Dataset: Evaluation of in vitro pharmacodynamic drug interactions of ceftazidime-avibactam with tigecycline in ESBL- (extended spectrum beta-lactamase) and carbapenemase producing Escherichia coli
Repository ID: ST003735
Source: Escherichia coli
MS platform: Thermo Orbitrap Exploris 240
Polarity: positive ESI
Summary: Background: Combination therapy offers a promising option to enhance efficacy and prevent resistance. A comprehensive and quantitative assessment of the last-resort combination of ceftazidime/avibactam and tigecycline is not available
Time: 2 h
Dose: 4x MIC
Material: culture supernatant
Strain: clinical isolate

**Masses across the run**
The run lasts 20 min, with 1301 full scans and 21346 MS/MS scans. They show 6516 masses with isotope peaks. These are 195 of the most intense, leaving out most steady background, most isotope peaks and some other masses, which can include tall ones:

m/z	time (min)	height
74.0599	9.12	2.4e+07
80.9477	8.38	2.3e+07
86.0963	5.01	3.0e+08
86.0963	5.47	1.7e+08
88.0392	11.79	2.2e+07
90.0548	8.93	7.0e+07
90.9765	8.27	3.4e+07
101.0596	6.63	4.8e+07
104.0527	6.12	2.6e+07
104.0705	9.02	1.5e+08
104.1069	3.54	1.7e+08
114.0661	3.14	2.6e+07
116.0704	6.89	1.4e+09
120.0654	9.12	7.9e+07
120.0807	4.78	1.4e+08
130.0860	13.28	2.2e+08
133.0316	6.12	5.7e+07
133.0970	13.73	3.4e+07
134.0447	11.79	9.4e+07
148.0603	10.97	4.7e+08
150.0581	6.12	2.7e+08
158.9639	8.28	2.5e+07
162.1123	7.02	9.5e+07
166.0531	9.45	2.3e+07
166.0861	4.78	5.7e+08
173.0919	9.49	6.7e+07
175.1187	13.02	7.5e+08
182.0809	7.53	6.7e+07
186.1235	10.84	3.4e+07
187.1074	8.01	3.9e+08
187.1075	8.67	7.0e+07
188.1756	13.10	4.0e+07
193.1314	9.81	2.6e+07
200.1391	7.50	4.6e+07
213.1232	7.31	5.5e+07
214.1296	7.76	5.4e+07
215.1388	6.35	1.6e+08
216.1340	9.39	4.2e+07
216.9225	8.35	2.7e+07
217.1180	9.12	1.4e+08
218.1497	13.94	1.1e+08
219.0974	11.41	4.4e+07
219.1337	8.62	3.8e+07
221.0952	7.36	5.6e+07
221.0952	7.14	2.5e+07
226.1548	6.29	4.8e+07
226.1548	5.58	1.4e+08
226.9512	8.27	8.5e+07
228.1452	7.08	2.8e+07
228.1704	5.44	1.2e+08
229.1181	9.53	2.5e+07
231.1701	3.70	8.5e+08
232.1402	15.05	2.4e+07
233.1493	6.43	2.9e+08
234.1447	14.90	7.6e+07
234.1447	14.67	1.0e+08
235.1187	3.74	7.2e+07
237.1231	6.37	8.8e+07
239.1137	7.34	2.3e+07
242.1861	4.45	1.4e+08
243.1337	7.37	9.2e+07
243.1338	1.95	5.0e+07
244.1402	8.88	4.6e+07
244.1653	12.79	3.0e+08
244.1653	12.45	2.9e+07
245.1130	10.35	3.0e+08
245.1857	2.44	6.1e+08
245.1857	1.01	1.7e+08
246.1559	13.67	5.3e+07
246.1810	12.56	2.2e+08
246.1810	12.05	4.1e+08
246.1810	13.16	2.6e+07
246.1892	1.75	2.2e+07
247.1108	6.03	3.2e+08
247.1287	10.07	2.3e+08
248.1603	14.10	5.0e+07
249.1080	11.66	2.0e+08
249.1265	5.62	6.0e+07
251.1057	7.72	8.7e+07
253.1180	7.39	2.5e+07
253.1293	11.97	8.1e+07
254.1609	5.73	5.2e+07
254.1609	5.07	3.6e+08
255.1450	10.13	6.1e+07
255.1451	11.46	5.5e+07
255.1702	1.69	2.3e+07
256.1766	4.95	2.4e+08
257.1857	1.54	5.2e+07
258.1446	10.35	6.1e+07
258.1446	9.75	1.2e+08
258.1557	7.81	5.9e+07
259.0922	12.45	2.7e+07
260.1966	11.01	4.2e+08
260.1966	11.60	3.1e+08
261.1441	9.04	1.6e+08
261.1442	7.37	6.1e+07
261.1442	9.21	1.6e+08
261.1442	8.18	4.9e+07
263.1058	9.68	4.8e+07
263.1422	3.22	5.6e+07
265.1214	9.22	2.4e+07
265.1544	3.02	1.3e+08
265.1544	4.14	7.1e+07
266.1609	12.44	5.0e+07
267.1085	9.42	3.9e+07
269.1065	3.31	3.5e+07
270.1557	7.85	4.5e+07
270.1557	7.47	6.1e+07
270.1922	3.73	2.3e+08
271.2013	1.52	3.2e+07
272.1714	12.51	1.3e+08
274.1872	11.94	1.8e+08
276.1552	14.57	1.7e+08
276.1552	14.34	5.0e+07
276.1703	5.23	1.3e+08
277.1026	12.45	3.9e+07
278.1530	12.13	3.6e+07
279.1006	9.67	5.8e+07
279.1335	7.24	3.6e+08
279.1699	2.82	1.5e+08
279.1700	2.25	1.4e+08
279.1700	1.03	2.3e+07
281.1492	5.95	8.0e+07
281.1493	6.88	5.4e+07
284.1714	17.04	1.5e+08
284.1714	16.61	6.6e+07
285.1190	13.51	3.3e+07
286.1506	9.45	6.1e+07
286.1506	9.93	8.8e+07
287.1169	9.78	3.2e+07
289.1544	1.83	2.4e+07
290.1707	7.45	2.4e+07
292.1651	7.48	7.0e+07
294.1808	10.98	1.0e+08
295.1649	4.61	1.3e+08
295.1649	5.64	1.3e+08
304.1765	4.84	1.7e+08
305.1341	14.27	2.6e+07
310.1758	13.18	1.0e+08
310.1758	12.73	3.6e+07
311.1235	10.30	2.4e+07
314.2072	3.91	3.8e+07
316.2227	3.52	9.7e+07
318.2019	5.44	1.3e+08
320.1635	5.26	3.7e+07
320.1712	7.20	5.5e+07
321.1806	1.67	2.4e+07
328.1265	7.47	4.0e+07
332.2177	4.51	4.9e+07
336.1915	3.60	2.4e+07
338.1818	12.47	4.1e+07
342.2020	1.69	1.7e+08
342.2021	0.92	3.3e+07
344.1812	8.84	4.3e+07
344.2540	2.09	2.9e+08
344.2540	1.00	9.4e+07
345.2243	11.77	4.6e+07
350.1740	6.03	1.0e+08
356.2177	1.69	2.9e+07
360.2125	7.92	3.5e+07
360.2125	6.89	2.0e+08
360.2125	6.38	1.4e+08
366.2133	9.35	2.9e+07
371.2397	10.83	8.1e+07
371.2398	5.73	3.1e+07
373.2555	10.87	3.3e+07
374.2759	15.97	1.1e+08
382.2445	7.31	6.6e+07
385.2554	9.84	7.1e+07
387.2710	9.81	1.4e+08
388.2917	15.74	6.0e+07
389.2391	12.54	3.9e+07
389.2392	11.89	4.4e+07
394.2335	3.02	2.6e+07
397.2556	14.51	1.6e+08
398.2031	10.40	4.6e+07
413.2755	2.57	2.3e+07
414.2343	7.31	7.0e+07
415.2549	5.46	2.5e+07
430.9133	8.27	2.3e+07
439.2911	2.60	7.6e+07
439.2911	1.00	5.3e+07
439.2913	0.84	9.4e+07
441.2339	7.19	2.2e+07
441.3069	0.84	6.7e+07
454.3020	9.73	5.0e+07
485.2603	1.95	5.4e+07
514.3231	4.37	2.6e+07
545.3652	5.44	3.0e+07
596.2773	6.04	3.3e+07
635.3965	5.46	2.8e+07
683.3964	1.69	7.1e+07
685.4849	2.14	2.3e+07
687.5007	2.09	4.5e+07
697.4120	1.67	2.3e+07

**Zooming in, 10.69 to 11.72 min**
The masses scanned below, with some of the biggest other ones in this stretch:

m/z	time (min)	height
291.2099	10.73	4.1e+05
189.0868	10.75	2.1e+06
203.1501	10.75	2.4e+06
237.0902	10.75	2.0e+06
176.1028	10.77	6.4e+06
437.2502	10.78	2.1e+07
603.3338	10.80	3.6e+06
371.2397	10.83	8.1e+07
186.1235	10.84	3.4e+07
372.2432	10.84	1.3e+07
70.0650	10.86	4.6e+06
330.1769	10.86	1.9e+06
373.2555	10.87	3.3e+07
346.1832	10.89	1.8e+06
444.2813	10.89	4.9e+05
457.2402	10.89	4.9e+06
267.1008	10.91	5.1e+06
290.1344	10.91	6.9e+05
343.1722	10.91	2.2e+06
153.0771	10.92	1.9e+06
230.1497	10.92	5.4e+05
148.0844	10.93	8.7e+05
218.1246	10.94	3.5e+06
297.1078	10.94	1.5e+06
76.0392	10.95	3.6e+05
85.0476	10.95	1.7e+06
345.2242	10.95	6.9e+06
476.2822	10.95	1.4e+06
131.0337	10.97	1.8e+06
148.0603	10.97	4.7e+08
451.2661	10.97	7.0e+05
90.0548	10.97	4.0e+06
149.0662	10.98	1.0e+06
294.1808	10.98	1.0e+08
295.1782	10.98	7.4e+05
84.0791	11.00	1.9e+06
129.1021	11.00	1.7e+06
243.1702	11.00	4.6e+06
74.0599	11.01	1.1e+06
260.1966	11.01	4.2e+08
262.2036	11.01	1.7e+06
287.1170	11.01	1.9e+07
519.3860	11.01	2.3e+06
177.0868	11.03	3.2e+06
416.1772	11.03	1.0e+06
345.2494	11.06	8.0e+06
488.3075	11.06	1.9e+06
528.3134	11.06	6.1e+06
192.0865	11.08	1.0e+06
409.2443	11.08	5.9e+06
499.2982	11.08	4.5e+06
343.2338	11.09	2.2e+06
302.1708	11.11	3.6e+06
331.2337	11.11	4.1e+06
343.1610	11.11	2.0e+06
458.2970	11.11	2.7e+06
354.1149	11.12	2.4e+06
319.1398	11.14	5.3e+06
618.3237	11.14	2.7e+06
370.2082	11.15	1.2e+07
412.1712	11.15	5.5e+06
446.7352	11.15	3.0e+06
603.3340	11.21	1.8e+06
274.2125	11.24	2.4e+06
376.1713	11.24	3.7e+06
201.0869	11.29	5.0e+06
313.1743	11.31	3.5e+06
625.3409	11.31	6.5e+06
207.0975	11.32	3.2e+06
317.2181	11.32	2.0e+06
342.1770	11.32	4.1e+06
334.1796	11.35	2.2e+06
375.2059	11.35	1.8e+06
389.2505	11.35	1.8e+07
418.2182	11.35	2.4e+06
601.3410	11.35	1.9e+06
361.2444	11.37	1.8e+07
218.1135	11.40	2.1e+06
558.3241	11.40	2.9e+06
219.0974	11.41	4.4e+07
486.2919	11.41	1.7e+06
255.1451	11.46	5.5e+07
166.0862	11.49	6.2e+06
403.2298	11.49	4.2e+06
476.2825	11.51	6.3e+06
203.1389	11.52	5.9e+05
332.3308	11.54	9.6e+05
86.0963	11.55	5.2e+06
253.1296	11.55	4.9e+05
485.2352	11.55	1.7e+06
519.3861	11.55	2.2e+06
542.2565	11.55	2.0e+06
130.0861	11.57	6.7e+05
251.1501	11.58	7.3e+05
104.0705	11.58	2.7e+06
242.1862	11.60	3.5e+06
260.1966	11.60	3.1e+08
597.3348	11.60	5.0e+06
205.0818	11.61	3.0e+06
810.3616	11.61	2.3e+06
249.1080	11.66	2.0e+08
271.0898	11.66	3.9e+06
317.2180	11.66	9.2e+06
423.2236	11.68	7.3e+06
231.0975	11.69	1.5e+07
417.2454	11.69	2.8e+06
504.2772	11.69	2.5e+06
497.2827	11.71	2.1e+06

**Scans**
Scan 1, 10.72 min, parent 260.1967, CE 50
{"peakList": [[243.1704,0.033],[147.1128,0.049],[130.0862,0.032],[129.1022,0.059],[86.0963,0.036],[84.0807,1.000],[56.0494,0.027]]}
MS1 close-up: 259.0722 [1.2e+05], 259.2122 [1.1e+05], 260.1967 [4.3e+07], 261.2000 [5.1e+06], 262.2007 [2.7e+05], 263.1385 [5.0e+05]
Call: [M+H]+, C12H25N3O3, CC(C)CC(NC(=O)C(N)CCCCN)C(=O)O, H-Lys-Leu-OH [level 2] Stereochemistry is not determined. Compound class: Organic acids and derivatives > Carboxylic acids and derivatives.
Assigned peaks:
- 56.0494 C3H6N+
- 84.0807 C5H10N+
- 86.0963 C5H12N+
- 129.1022 C6H13N2O+
- 130.0862 C6H12NO2+
- 147.1128 C6H15N2O2+
- 243.1704 C12H23N2O3+ (loss of NH3)

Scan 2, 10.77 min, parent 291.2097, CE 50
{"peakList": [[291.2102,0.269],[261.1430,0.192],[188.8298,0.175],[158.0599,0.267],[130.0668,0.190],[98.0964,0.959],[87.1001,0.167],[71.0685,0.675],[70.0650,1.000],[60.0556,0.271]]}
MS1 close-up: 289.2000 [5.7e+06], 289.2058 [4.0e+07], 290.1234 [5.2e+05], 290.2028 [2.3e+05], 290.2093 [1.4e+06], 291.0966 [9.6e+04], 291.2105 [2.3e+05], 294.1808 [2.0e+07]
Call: Small ions: 98.0964 C6H12N+, 70.0650 C4H8N+. Commonly read as 70.0650 (proline immonium), though other structures fit.

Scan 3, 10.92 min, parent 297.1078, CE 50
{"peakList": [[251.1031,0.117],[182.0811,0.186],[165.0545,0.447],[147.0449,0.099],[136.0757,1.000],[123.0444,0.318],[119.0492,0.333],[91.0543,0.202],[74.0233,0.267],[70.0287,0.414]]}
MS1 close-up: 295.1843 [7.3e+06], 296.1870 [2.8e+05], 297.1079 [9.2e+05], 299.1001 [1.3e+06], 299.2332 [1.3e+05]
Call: Tentatively NC(CC(=O)NC(Cc1ccc(O)cc1)C(=O)O)C(=O)O (C13H16N2O6, [M+H]+).
Structure candidates for C13H16N2O6 [M+H]+, most likely first:
- NC(CC(=O)NC(Cc1ccc(O)cc1)C(=O)O)C(=O)O, p=0.52
- Aspartyltyrosine, NC(CC(=O)O)C(=O)NC(Cc1ccc(O)cc1)C(=O)O, p=0.16
- other, p=0.32
Assigned peaks:
- 70.0287 C3H4NO+
- 74.0233 C2H4NO2+
- 91.0543 C7H7+
- 119.0492 C8H7O+
- 123.0444 C7H7O2+
- 136.0757 C8H10NO+
- 147.0449 C9H7O2+
- 165.0545 C9H9O3+
- 182.0811 C9H12NO3+
- 251.1031 C12H15N2O4+ (loss of CH2O2)

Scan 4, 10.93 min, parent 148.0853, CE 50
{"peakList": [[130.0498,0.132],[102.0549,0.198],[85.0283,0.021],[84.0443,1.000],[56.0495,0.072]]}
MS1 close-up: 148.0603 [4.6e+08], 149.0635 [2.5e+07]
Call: Small ions: 102.0549 C4H8NO2+, 56.0495 C3H6N+. The spectrum may be mixed.

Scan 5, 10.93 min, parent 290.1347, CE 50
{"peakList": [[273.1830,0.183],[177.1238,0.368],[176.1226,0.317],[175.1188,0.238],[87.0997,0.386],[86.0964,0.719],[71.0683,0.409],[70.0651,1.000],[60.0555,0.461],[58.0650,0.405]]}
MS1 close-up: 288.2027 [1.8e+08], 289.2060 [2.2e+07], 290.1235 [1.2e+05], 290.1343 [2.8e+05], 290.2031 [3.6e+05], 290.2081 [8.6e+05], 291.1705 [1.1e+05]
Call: C11H20N3O6+; most likely C11H19N3O6 as [M+H]+. No structure assigned. The spectrum may be mixed.
Assigned peaks:
- 58.0650 C3H8N+
- 70.0651 C4H8N+
- 86.0964 C5H12N+
- 177.1238 C7H17N2O3+

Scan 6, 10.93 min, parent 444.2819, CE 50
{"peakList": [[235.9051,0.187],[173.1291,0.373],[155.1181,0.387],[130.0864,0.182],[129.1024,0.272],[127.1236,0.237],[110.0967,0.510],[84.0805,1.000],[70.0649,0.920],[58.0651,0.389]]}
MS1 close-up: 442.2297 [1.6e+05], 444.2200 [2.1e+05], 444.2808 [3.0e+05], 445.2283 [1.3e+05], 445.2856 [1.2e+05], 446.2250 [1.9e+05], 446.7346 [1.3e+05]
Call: Small ions: 155.1181 C8H15N2O+, 130.0864 C6H12NO2+, 129.1024 C6H13N2O+, 110.0967 C7H12N+, 84.0805 C5H10N+, 70.0649 C4H8N+, 58.0651 C3H8N+. Commonly read as 84.0805 (lysine or pipecolate immonium), 70.0649 (proline immonium), though other structures fit.

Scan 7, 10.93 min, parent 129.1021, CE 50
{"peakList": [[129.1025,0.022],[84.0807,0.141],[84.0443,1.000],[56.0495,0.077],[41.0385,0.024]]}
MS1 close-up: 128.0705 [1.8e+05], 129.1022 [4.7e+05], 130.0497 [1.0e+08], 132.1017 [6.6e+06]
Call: Ion formula C6H13N2O+; adduct and structure open. May be an in-source fragment.
Assigned peaks:
- 56.0495 C3H6N+ (loss of C3H7NO)
- 84.0443 C4H6NO+ (loss of C2H7N)
- 84.0807 C5H10N+ (loss of CH3NO)
- 129.1025 C6H13N2O+ precursor

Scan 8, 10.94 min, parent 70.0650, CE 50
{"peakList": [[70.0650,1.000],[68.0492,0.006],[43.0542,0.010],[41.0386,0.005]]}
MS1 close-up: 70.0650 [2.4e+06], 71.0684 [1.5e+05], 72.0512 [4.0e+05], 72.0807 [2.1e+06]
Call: Ion formula C4H8N+; adduct and structure open. May be an in-source fragment.
Assigned peaks:
- 41.0386 C3H5+ (loss of CH3N)
- 43.0542 C3H7+ (loss of HCN)
- 70.0650 C4H8N+ precursor

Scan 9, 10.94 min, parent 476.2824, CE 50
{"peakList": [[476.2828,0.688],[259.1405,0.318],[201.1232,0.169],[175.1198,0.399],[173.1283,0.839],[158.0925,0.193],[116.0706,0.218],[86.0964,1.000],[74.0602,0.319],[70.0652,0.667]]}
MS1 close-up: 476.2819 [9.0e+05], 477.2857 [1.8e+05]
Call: Ion formula C19H38N7O7+; adduct and structure open. Class: Polypeptides.
Assigned peaks:
- 70.0652 C4H8N+
- 74.0602 C3H8NO+
- 86.0964 C5H12N+
- 116.0706 C5H10NO2+
- 158.0925 C6H12N3O2+
- 173.1283 C8H17N2O2+
- 175.1198 C6H15N4O2+
- 201.1232 C9H17N2O3+
- 259.1405 C10H19N4O4+
- 476.2828 C19H38N7O7+ precursor

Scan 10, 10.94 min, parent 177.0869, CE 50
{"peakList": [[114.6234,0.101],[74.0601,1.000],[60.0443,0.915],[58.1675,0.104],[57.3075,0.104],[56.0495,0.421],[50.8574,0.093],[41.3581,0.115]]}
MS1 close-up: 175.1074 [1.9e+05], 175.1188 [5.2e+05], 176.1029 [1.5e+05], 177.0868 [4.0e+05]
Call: C6H13N2O4+; most likely C6H12N2O4 as [M+H]+. No structure assigned. Class: Carboxylic acids and derivatives.
Structure candidates for C6H12N2O4 [M+H]+, most likely first:
- H-Thr-Gly-OH, CC(O)C(N)C(=O)NCC(=O)O, p=0.19
- Glycyl-dl-threonine, CC(O)C(NC(=O)CN)C(=O)O, p=0.12
- H-ser-ala-oh, CC(NC(=O)C(N)CO)C(=O)O, p=0.04
- CNC(CO)C(=O)NCC(=O)O (in silico), p=0.03
- other, p=0.62
Assigned peaks:
- 56.0495 C3H6N+
- 60.0443 C2H6NO+
- 74.0601 C3H8NO+

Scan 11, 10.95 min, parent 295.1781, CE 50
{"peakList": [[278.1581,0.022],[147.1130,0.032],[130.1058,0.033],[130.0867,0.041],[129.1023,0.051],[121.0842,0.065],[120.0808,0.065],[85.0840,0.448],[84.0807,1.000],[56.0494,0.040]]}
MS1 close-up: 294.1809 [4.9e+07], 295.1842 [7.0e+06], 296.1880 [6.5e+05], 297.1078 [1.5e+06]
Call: Small ions: 129.1023 C6H13N2O+, 120.0808 C8H10N+, 84.0807 C5H10N+. Commonly read as 84.0807 (lysine or pipecolate immonium), though other structures fit. The spectrum may be mixed.

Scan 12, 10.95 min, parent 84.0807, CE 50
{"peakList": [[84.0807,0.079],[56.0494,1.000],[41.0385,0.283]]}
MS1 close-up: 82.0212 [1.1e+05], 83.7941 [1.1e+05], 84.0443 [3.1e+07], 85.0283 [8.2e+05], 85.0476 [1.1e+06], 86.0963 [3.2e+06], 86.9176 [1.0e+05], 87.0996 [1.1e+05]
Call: Ion formula C5H10N+; adduct and structure open.
Assigned peaks:
- 41.0385 C3H5+ (loss of C2H5N)
- 56.0494 C3H6N+ (loss of C2H4)
- 84.0807 C5H10N+ precursor

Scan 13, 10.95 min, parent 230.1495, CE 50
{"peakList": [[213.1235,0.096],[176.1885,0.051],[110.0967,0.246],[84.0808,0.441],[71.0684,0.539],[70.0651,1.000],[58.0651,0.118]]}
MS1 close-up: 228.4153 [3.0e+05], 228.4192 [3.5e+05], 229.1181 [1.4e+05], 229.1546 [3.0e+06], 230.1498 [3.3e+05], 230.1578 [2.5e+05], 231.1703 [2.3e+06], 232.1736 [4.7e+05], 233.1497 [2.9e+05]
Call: C10H20N3O3+; most likely C10H19N3O3 as [M+H]+. No structure assigned. Class: Carboxylic acids and derivatives.
Assigned peaks:
- 58.0651 C3H8N+
- 70.0651 C4H8N+
- 84.0808 C5H10N+
- 110.0967 C7H12N+
- 213.1235 C10H17N2O3+ (loss of NH3)

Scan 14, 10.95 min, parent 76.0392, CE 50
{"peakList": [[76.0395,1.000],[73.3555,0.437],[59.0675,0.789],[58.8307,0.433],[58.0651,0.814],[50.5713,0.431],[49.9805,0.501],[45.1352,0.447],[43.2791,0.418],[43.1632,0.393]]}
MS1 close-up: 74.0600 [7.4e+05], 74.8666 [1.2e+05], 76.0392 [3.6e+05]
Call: Tentative composition C2H6NO2+. Some main peaks are unassigned, so the spectrum may be mixed.

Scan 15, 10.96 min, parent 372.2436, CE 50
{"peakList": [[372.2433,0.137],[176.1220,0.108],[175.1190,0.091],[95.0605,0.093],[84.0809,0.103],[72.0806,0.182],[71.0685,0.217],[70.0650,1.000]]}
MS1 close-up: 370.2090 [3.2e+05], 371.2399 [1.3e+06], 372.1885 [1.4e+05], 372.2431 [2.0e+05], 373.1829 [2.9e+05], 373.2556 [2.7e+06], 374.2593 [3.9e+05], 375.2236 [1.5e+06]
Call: Tentatively prolylvalylarginine, CC(C)C(NC(=O)C1CCCN1)C(=O)NC(CCCN=C(N)N)C(=O)O or a related isomer (C16H30N6O4, [M+H]+). Class: Polypeptides. The selected precursor is its M+1 isotope peak.

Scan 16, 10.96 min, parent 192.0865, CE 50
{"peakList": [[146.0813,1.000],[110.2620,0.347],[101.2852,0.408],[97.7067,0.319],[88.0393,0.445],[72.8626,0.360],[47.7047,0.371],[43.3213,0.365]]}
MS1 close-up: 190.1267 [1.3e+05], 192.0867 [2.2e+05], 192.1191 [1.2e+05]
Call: C7H14NO5+; most likely C7H13NO5 as [M+H]+. No structure assigned. Some main peaks are unassigned, so the spectrum may be mixed.

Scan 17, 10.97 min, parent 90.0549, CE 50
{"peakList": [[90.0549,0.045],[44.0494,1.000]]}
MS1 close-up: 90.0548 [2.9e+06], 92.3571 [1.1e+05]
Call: Ion formula C3H8NO2+; adduct and structure open. Class: Carboxylic acids and derivatives. May be an in-source fragment.
Assigned peaks:
- 44.0494 C2H6N+ (loss of CH2O2)
- 90.0549 C3H8NO2+ precursor

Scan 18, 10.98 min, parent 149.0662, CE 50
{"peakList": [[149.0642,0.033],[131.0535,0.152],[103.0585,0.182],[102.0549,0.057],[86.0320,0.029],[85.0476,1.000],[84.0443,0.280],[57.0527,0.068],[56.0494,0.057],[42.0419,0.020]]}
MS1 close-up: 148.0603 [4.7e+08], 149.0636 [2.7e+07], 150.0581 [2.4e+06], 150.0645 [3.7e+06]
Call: Small ions: 102.0549 C4H8NO2+.

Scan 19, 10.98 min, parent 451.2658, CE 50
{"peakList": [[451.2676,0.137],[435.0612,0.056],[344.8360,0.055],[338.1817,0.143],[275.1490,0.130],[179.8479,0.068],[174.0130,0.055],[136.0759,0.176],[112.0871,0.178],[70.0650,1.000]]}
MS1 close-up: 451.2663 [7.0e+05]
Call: Tentatively Arg-Tyr-Ile, CCC(C)C(NC(=O)C(Cc1ccc(O)cc1)NC(=O)C(N)CCCN=C(N)N)C(=O)O or a related isomer (C21H34N6O5, [M+H]+). Class: Polypeptides.
Assigned peaks:
- 70.0650 C4H8N+
- 112.0871 C5H10N3+
- 136.0759 C8H10NO+
- 338.1817 C15H24N5O4+
- 451.2676 C21H35N6O5+ precursor

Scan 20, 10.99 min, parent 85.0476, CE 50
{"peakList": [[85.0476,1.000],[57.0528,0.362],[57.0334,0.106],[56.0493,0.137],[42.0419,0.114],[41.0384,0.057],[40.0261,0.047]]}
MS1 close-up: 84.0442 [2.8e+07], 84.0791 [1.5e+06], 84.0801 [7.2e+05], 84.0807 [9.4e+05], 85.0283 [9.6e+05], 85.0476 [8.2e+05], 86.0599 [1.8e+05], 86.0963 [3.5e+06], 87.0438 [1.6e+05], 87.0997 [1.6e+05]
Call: Ion formula C4H6NO+; adduct and structure open. The selected precursor is its M+1 isotope peak. The spectrum may be mixed.

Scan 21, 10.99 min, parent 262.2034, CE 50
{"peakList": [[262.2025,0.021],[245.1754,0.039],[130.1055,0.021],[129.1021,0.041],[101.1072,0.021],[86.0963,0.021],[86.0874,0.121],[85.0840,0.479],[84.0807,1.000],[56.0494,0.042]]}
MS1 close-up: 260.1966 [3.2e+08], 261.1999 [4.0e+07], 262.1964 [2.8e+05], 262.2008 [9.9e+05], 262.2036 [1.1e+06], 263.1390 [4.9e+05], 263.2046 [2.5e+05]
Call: [M+H]+ of C12H25N3O3; probably H-Lys-Leu-OH, CC(C)CC(NC(=O)C(N)CCCCN)C(=O)O or a near isomer. Class: Carboxylic acids and derivatives. The selected precursor is its M+2 isotope peak. The spectrum may be mixed.

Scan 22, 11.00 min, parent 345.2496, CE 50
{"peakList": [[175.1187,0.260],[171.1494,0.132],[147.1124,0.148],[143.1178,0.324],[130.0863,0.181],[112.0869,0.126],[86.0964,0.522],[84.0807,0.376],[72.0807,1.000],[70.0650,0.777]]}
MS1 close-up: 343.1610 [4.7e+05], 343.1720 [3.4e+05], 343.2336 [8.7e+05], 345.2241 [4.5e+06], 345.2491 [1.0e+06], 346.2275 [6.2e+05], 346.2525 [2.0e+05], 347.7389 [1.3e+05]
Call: C16H33N4O4+; most likely C16H32N4O4 as [M+H]+. No structure assigned. The spectrum may be mixed.
Assigned peaks:
- 70.0650 C4H8N+
- 72.0807 C4H10N+
- 84.0807 C5H10N+
- 86.0964 C5H12N+
- 112.0869 C5H10N3+
- 130.0863 C6H12NO2+
- 143.1178 C7H15N2O+
- 147.1124 C6H15N2O2+
- 171.1494 C9H19N2O+
- 175.1187 C6H15N4O2+

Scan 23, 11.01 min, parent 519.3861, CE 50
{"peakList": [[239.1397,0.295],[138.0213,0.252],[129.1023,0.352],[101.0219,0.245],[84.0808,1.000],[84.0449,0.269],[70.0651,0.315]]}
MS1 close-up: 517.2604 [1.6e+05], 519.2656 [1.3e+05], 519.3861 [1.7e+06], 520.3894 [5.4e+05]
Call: This mass peaks at the same time as that of scan 1, and the two masses fit one molecule, C12H25N3O3, as [M+H]+ there and [2M+H]+ here. [2M+H]+ of C12H25N3O3; probably H-Lys-Leu-OH, CC(C)CC(NC(=O)C(N)CCCCN)C(=O)O or a near isomer. Another ion of the same compound would help confirm this.
Assigned peaks:
- 70.0651 C4H8N+
- 84.0449 C4H6NO+
- 84.0808 C5H10N+
- 129.1023 C6H13N2O+
- 239.1397 C12H19N2O3+

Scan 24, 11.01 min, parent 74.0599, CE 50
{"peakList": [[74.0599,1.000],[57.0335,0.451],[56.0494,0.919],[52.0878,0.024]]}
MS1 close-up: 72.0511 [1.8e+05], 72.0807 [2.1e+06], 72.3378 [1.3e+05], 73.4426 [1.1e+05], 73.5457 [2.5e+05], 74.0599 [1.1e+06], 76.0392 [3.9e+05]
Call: C3H8NO+; most likely C3H7NO as [M+H]+. No structure assigned.
Structure candidates for C3H7NO [M+H]+, most likely first:
- Aminoacetone, CC(=O)CN, p=0.39
- Propanamide, CCC(N)=O, p=0.09
- 2-aminoprop-2-en-1-ol, C=C(N)CO, p=0.03
- other, p=0.49
Assigned peaks:
- 56.0494 C3H6N+ (loss of H2O)
- 57.0335 C3H5O+ (loss of NH3)
- 74.0599 C3H8NO+ precursor

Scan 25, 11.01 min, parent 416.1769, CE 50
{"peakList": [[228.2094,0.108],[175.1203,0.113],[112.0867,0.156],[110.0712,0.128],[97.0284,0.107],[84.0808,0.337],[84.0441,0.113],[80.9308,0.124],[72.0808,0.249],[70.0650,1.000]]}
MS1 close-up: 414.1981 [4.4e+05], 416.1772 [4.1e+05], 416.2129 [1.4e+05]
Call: Small ions: 112.0867 C5H10N3+, 110.0712 C5H8N3+, 97.0284 C5H5O2+, 84.0808 C5H10N+, 84.0441 C4H6NO+, 72.0808 C4H10N+, 70.0650 C4H8N+. Commonly read as 84.0808 (lysine or pipecolate immonium), 70.0650 (proline immonium), though other structures fit. Formula candidates: C16H26N5O8+, score 0.20.

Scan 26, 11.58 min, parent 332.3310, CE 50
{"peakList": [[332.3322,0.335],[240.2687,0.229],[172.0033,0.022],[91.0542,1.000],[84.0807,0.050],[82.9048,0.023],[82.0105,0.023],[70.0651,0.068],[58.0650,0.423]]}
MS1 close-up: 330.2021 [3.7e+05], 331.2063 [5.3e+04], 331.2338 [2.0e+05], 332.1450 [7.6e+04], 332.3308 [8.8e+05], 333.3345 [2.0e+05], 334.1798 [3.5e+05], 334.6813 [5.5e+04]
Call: Ion formula C23H42N+; adduct and structure open. Class: Benzene and substituted derivatives.
Assigned peaks:
- 58.0650 C3H8N+
- 70.0651 C4H8N+
- 84.0807 C5H10N+
- 91.0542 C7H7+
- 240.2687 C16H34N+ (loss of C7H8)
- 332.3322 C23H42N+ precursor

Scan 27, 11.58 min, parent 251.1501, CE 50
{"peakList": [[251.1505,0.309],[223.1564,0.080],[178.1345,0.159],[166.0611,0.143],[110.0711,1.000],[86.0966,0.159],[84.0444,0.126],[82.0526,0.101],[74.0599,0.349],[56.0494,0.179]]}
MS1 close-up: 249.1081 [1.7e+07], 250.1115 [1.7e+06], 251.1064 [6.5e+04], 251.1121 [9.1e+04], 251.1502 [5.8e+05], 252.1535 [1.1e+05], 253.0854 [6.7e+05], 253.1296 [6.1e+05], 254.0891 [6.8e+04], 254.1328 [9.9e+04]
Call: Ion formula C12H19N4O2+; adduct and structure open. Class: Carboxylic acids and derivatives.
Assigned peaks:
- 56.0494 C3H6N+
- 74.0599 C3H8NO+
- 84.0444 C4H6NO+
- 86.0966 C5H12N+
- 110.0711 C5H8N3+
- 166.0611 C7H8N3O2+ (loss of C5H11N)
- 178.1345 C10H16N3+ (loss of C2H3NO2)
- 251.1505 C12H19N4O2+ precursor

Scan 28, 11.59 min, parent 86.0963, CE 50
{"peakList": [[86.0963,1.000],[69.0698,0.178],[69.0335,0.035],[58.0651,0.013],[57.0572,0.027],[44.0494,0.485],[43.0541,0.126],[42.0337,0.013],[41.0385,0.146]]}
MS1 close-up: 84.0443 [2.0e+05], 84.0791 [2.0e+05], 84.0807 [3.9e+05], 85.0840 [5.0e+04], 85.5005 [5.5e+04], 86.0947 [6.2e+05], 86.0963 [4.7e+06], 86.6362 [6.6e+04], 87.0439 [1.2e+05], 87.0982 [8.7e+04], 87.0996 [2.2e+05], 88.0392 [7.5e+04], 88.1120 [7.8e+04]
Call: Ion formula C5H12N+; adduct and structure open.
Assigned peaks:
- 41.0385 C3H5+ (loss of C2H7N)
- 43.0541 C3H7+ (loss of C2H5N)
- 44.0494 C2H6N+ (loss of C3H6)
- 69.0698 C5H9+ (loss of NH3)
- 86.0963 C5H12N+ precursor

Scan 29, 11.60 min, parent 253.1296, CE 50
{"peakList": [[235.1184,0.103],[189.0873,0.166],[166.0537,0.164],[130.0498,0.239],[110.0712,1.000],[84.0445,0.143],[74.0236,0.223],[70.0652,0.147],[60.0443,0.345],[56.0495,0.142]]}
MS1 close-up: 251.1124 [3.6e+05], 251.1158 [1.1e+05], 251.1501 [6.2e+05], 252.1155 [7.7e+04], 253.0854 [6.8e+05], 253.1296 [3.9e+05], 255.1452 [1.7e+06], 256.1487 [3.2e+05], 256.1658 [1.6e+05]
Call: C11H17N4O3+; most likely C11H16N4O3 as [M+H]+. No structure assigned. Class: Carboxylic acids and derivatives.
Structure candidates for C11H16N4O3 [M+H]+, most likely first:
- Histidylproline, NC(Cc1c[nH]cn1)C(=O)N1CCCC1C(=O)O, p=0.21
- other, p=0.79
Assigned peaks:
- 56.0495 C3H6N+
- 60.0443 C2H6NO+
- 70.0652 C4H8N+
- 74.0236 C2H4NO2+
- 84.0445 C4H6NO+
- 110.0712 C5H8N3+
- 130.0498 C5H8NO3+
- 235.1184 C11H15N4O2+ (loss of H2O)

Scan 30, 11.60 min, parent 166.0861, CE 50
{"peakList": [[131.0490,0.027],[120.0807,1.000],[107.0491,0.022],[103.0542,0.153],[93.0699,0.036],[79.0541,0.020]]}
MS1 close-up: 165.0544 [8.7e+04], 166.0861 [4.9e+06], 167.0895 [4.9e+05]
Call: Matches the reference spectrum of Phenylalanine. Formula C9H11NO2, ion [M+H]+, structure NC(Cc1ccccc1)C(=O)O. (Organic acids and derivatives > Carboxylic acids and derivatives).
Assigned peaks:
- 79.0541 C6H7+ (loss of C3H5NO2)
- 93.0699 C7H9+ (loss of C2H3NO2)
- 103.0542 C8H7+ (loss of CH5NO2)
- 107.0491 C7H7O+ (loss of C2H5NO)
- 120.0807 C8H10N+ (loss of CH2O2)
- 131.0490 C9H7O+ (loss of H2O + NH3)

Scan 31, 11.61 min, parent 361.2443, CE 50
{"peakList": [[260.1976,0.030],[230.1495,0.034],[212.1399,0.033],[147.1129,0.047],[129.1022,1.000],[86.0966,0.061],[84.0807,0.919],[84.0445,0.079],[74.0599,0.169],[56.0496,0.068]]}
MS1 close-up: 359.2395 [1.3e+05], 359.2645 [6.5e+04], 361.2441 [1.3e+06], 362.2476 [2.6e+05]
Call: C16H33N4O5+; most likely C16H32N4O5 as [M+H]+. No structure assigned. Class: Polypeptides.
Structure candidates for C16H32N4O5 [M+H]+, most likely first:
- Thr-Lys-Leu, CC(C)CC(NC(=O)C(CCCCN)NC(=O)C(N)C(C)O)C(=O)O, p=0.27
- Thr-Lys-Ile, CCC(C)C(NC(=O)C(CCCCN)NC(=O)C(N)C(C)O)C(=O)O, p=0.05
- other, p=0.68
Assigned peaks:
- 56.0496 C3H6N+
- 74.0599 C3H8NO+
- 84.0445 C4H6NO+
- 84.0807 C5H10N+
- 86.0966 C5H12N+
- 129.1022 C6H13N2O+
- 147.1129 C6H15N2O2+

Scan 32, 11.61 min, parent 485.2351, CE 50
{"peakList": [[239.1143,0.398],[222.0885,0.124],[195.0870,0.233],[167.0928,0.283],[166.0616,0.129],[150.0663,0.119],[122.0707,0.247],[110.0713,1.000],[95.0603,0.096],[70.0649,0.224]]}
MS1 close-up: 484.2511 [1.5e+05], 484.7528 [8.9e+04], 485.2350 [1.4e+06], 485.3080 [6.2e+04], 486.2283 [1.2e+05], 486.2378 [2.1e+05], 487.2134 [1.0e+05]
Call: C20H33N6O8+; most likely C20H32N6O8 as [M+H]+. No structure assigned. Class: Polypeptides.
Assigned peaks:
- 70.0649 C4H8N+
- 95.0603 C5H7N2+
- 110.0713 C5H8N3+
- 122.0707 C6H8N3+
- 150.0663 C7H8N3O+
- 166.0616 C7H8N3O2+
- 167.0928 C7H11N4O+
- 222.0885 C12H14O4+•
- 239.1143 C10H15N4O3+

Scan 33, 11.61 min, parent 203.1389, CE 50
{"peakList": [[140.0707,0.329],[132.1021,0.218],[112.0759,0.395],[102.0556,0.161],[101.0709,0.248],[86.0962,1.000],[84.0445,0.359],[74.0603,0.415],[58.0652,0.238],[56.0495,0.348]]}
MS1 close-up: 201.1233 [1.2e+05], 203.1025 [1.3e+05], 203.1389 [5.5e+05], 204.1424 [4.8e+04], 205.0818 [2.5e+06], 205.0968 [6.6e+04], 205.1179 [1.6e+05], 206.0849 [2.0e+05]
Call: Ion formula C9H19N2O3+; adduct and structure open. Class: Carboxylic acids and derivatives.
Assigned peaks:
- 56.0495 C3H6N+
- 58.0652 C3H8N+
- 74.0603 C3H8NO+
- 84.0445 C4H6NO+
- 86.0962 C5H12N+
- 101.0709 C4H9N2O+
- 102.0556 C4H8NO2+
- 112.0759 C6H10NO+ (loss of C3H9NO2)
- 132.1021 C6H14NO2+ (loss of C3H5NO)
- 140.0707 C7H10NO2+

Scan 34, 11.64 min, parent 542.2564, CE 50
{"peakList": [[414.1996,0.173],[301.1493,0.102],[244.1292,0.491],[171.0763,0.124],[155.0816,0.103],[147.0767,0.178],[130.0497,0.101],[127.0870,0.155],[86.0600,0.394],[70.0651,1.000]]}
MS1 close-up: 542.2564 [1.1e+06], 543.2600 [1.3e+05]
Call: C22H36N7O9+; most likely C22H35N7O9 as [M+H]+. No structure assigned. Class: Polypeptides.
Assigned peaks:
- 70.0651 C4H8N+
- 86.0600 C4H8NO+
- 127.0870 C6H11N2O+
- 130.0497 C5H8NO3+
- 147.0767 C5H11N2O3+
- 155.0816 C7H11N2O2+
- 171.0763 C7H11N2O3+
- 244.1292 C10H18N3O4+
- 301.1493 C11H25O9+

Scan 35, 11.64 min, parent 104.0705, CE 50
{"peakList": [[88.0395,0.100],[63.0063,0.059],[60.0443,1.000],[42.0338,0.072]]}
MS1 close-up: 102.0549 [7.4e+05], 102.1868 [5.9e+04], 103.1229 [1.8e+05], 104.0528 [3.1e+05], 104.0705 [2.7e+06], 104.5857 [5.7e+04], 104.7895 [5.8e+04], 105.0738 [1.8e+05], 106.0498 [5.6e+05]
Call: Ion formula C4H10NO2+; adduct and structure open.
Assigned peaks:
- 42.0338 C2H4N+ (loss of C2H6O2)
- 60.0443 C2H6NO+ (loss of C2H4O)
- 88.0395 C3H6NO2+ (loss of CH4)

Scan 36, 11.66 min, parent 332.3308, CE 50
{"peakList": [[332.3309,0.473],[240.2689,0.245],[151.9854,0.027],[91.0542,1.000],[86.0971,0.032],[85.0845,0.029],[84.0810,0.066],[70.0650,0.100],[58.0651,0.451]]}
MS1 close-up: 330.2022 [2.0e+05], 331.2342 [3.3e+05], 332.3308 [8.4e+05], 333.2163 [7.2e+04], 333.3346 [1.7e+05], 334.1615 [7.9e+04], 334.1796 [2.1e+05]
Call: Ion formula C23H42N+; adduct and structure open. Class: Benzene and substituted derivatives.
Assigned peaks:
- 58.0651 C3H8N+
- 70.0650 C4H8N+
- 84.0810 C5H10N+
- 91.0542 C7H7+
- 240.2689 C16H34N+ (loss of C7H8)
- 332.3309 C23H42N+ precursor

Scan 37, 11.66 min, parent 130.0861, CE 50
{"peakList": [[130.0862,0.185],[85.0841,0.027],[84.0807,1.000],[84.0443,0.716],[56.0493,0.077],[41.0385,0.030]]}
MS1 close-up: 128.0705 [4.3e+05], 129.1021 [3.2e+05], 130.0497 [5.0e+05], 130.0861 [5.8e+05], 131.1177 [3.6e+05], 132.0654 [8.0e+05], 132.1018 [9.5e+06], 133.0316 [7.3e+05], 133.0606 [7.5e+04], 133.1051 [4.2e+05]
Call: Ion formula C6H12NO2+; adduct and structure open. Class: Carboxylic acids and derivatives. May be an in-source fragment.
Assigned peaks:
- 56.0493 C3H6N+ (loss of C3H6O2)
- 84.0443 C4H6NO+ (loss of C2H6O)
- 84.0807 C5H10N+ (loss of CH2O2)
- 130.0862 C6H12NO2+ precursor

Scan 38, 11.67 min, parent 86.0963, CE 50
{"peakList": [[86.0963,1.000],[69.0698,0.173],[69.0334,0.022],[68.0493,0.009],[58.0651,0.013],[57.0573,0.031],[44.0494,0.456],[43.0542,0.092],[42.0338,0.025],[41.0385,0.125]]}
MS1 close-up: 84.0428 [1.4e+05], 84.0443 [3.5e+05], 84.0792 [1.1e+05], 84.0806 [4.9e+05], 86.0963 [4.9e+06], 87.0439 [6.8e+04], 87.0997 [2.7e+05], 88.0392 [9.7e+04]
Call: Ion formula C5H12N+; adduct and structure open. May be an in-source fragment.
Assigned peaks:
- 41.0385 C3H5+ (loss of C2H7N)
- 42.0338 C2H4N+ (loss of C3H8)
- 43.0542 C3H7+ (loss of C2H5N)
- 44.0494 C2H6N+ (loss of C3H6)
- 69.0698 C5H9+ (loss of NH3)
- 86.0963 C5H12N+ precursor

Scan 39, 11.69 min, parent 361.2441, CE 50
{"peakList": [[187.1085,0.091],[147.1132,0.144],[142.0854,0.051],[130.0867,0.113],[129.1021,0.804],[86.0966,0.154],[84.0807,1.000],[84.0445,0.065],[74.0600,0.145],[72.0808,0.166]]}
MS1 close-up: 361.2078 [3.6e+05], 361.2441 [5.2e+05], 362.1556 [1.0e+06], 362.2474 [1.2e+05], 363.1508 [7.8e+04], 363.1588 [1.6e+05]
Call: C16H33N4O5+; most likely C16H32N4O5 as [M+H]+. No structure assigned. Class: Polypeptides.
Structure candidates for C16H32N4O5 [M+H]+, most likely first:
- Thr-Lys-Leu, CC(C)CC(NC(=O)C(CCCCN)NC(=O)C(N)C(C)O)C(=O)O, p=0.27
- Thr-Lys-Ile, CCC(C)C(NC(=O)C(CCCCN)NC(=O)C(N)C(C)O)C(=O)O, p=0.05
- other, p=0.68
Assigned peaks:
- 72.0808 C4H10N+
- 74.0600 C3H8NO+
- 84.0445 C4H6NO+
- 84.0807 C5H10N+
- 86.0966 C5H12N+
- 129.1021 C6H13N2O+
- 130.0867 C6H12NO2+
- 142.0854 C7H12NO2+
- 147.1132 C6H15N2O2+
- 187.1085 C8H15N2O3+

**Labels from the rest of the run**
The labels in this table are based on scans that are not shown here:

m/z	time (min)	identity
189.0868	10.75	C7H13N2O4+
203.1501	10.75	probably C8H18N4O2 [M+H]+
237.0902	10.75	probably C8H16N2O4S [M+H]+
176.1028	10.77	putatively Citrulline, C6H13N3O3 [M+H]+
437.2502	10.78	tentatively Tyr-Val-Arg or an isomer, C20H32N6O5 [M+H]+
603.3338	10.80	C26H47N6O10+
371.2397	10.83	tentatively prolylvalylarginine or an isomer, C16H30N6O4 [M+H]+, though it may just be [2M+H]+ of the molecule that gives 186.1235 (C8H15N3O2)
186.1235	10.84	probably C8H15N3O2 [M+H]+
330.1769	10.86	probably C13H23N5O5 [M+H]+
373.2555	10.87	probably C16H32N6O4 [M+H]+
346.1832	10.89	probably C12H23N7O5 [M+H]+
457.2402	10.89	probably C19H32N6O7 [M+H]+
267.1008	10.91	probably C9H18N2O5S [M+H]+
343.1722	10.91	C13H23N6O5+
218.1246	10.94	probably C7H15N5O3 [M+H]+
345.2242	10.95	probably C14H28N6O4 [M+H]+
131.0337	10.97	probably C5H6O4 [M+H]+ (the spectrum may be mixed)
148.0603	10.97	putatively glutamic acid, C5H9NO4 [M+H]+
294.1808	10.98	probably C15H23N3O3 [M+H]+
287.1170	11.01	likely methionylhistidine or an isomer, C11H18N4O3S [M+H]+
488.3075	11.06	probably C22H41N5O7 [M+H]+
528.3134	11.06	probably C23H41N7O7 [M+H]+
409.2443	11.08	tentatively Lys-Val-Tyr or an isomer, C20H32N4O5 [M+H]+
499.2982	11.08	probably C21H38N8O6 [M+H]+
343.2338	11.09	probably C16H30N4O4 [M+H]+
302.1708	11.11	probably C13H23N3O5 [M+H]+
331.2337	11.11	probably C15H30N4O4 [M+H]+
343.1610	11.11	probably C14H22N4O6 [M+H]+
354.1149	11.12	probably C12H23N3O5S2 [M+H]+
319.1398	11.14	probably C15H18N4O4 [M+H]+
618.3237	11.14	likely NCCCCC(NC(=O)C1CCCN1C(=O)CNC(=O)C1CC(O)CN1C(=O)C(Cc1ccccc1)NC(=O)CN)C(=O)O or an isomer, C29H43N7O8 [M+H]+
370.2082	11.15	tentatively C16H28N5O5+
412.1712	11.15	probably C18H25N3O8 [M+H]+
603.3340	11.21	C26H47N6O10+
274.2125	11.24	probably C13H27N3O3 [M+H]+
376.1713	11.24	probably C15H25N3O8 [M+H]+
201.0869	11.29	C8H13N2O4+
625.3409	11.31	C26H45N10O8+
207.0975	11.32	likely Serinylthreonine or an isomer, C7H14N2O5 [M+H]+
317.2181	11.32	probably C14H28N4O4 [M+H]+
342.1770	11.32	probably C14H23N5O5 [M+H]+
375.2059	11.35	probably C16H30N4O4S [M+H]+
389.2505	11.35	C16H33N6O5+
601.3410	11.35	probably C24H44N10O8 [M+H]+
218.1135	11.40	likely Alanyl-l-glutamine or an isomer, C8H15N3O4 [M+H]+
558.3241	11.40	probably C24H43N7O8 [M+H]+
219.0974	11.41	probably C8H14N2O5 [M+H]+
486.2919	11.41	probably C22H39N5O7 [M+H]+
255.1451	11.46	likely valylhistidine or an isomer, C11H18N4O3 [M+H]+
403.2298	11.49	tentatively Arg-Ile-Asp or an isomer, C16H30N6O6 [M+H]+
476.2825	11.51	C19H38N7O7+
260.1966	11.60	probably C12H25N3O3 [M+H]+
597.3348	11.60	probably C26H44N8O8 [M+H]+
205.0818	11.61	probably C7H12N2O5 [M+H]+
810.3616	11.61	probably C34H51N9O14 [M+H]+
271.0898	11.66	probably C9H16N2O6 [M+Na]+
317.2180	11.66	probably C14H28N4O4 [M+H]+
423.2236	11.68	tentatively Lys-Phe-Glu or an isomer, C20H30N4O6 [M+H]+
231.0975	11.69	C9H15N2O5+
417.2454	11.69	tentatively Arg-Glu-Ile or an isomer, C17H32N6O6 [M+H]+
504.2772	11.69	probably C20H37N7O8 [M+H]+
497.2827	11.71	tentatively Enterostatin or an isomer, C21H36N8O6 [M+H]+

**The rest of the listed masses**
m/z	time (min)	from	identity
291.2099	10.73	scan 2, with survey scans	probably an isotope peak of 288.2027
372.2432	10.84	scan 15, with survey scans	probably an isotope peak of 371.2397
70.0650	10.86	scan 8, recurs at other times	C4H8N+ (perhaps background, or a peak's tail)
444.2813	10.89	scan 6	unlabelled
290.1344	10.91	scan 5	probably C11H19N3O6 [M+H]+ (the spectrum may be mixed)
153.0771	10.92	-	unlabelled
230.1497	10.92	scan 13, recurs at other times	probably C10H19N3O3 [M+H]+ (perhaps background, or a peak's tail)
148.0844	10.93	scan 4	unlabelled
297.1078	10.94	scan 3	tentatively NC(CC(=O)NC(Cc1ccc(O)cc1)C(=O)O)C(=O)O, C13H16N2O6 [M+H]+
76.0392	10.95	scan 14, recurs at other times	tentatively C2H6NO2+ (the spectrum may be mixed) (perhaps background, or a peak's tail)
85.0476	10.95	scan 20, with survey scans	probably an isotope peak of 84.0443
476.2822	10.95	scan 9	C19H38N7O7+
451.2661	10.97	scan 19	tentatively Arg-Tyr-Ile or an isomer, C21H34N6O5 [M+H]+
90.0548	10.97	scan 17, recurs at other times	C3H8NO2+ (perhaps background, or a peak's tail)
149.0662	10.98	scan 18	unlabelled
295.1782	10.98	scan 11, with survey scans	probably an isotope peak of 294.1808
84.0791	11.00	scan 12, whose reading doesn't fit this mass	unlabelled
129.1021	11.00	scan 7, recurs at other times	C6H13N2O+ (perhaps background, or a peak's tail)
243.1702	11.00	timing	probably [M+H-NH3]+ of the molecule that gives 260.1966 (putatively H-Lys-Leu-OH or an isomer)
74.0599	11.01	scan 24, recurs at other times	probably C3H7NO [M+H]+ (perhaps background, or a peak's tail)
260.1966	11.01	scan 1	putatively H-Lys-Leu-OH or an isomer, C12H25N3O3 [M+H]+
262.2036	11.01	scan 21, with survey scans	probably an isotope peak of 260.1966
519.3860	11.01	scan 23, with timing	probably [2M+H]+ of the molecule that gives 260.1966 (putatively H-Lys-Leu-OH or an isomer)
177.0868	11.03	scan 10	probably C6H12N2O4 [M+H]+
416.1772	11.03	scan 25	unlabelled
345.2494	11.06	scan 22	probably C16H32N4O4 [M+H]+ (the spectrum may be mixed)
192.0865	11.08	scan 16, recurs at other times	probably C7H13NO5 [M+H]+ (the spectrum may be mixed) (perhaps background, or a peak's tail)
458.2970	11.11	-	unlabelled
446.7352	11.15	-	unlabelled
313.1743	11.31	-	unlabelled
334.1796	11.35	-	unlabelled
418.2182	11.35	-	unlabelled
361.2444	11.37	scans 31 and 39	probably C16H32N4O5 [M+H]+
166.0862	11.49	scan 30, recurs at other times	putatively Phenylalanine, C9H11NO2 [M+H]+ (perhaps background, or a peak's tail)
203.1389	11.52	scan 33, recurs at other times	C9H19N2O3+ (perhaps background, or a peak's tail)
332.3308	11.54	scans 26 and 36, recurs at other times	C23H42N+ (perhaps background, or a peak's tail)
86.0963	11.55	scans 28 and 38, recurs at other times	C5H12N+ (perhaps background, or a peak's tail)
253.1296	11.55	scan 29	probably C11H16N4O3 [M+H]+
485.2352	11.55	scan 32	probably C20H32N6O8 [M+H]+
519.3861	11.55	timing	probably [2M+H]+ of the molecule that gives 260.1966 (C12H25N3O3)
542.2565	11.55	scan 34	probably C22H35N7O9 [M+H]+
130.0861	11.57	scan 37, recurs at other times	C6H12NO2+ (perhaps background, or a peak's tail)
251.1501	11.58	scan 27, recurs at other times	C12H19N4O2+ (perhaps background, or a peak's tail)
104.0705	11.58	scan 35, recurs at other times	C4H10NO2+ (perhaps background, or a peak's tail)
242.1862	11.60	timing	probably [M+H-H2O]+ of the molecule that gives 260.1966 (C12H25N3O3)
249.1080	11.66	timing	probably [M+H]+ of the molecule that gives 271.0898 (C9H16N2O6)

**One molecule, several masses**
- At 11.01 min, 3 masses probably come from one molecule, putatively H-Lys-Leu-OH or an isomer (C12H25N3O3): 260.1966 [M+H]+, 519.3860 [2M+H]+ and 243.1702 [M+H-NH3]+.
- At 11.60 min, 3 masses probably come from one molecule, C12H25N3O3: 260.1966 [M+H]+, 242.1862 [M+H-H2O]+ and 519.3861 [2M+H]+.
- At 11.66 min, 2 masses probably come from one molecule, C9H16N2O6: 271.0898 [M+Na]+ and 249.1080 [M+H]+.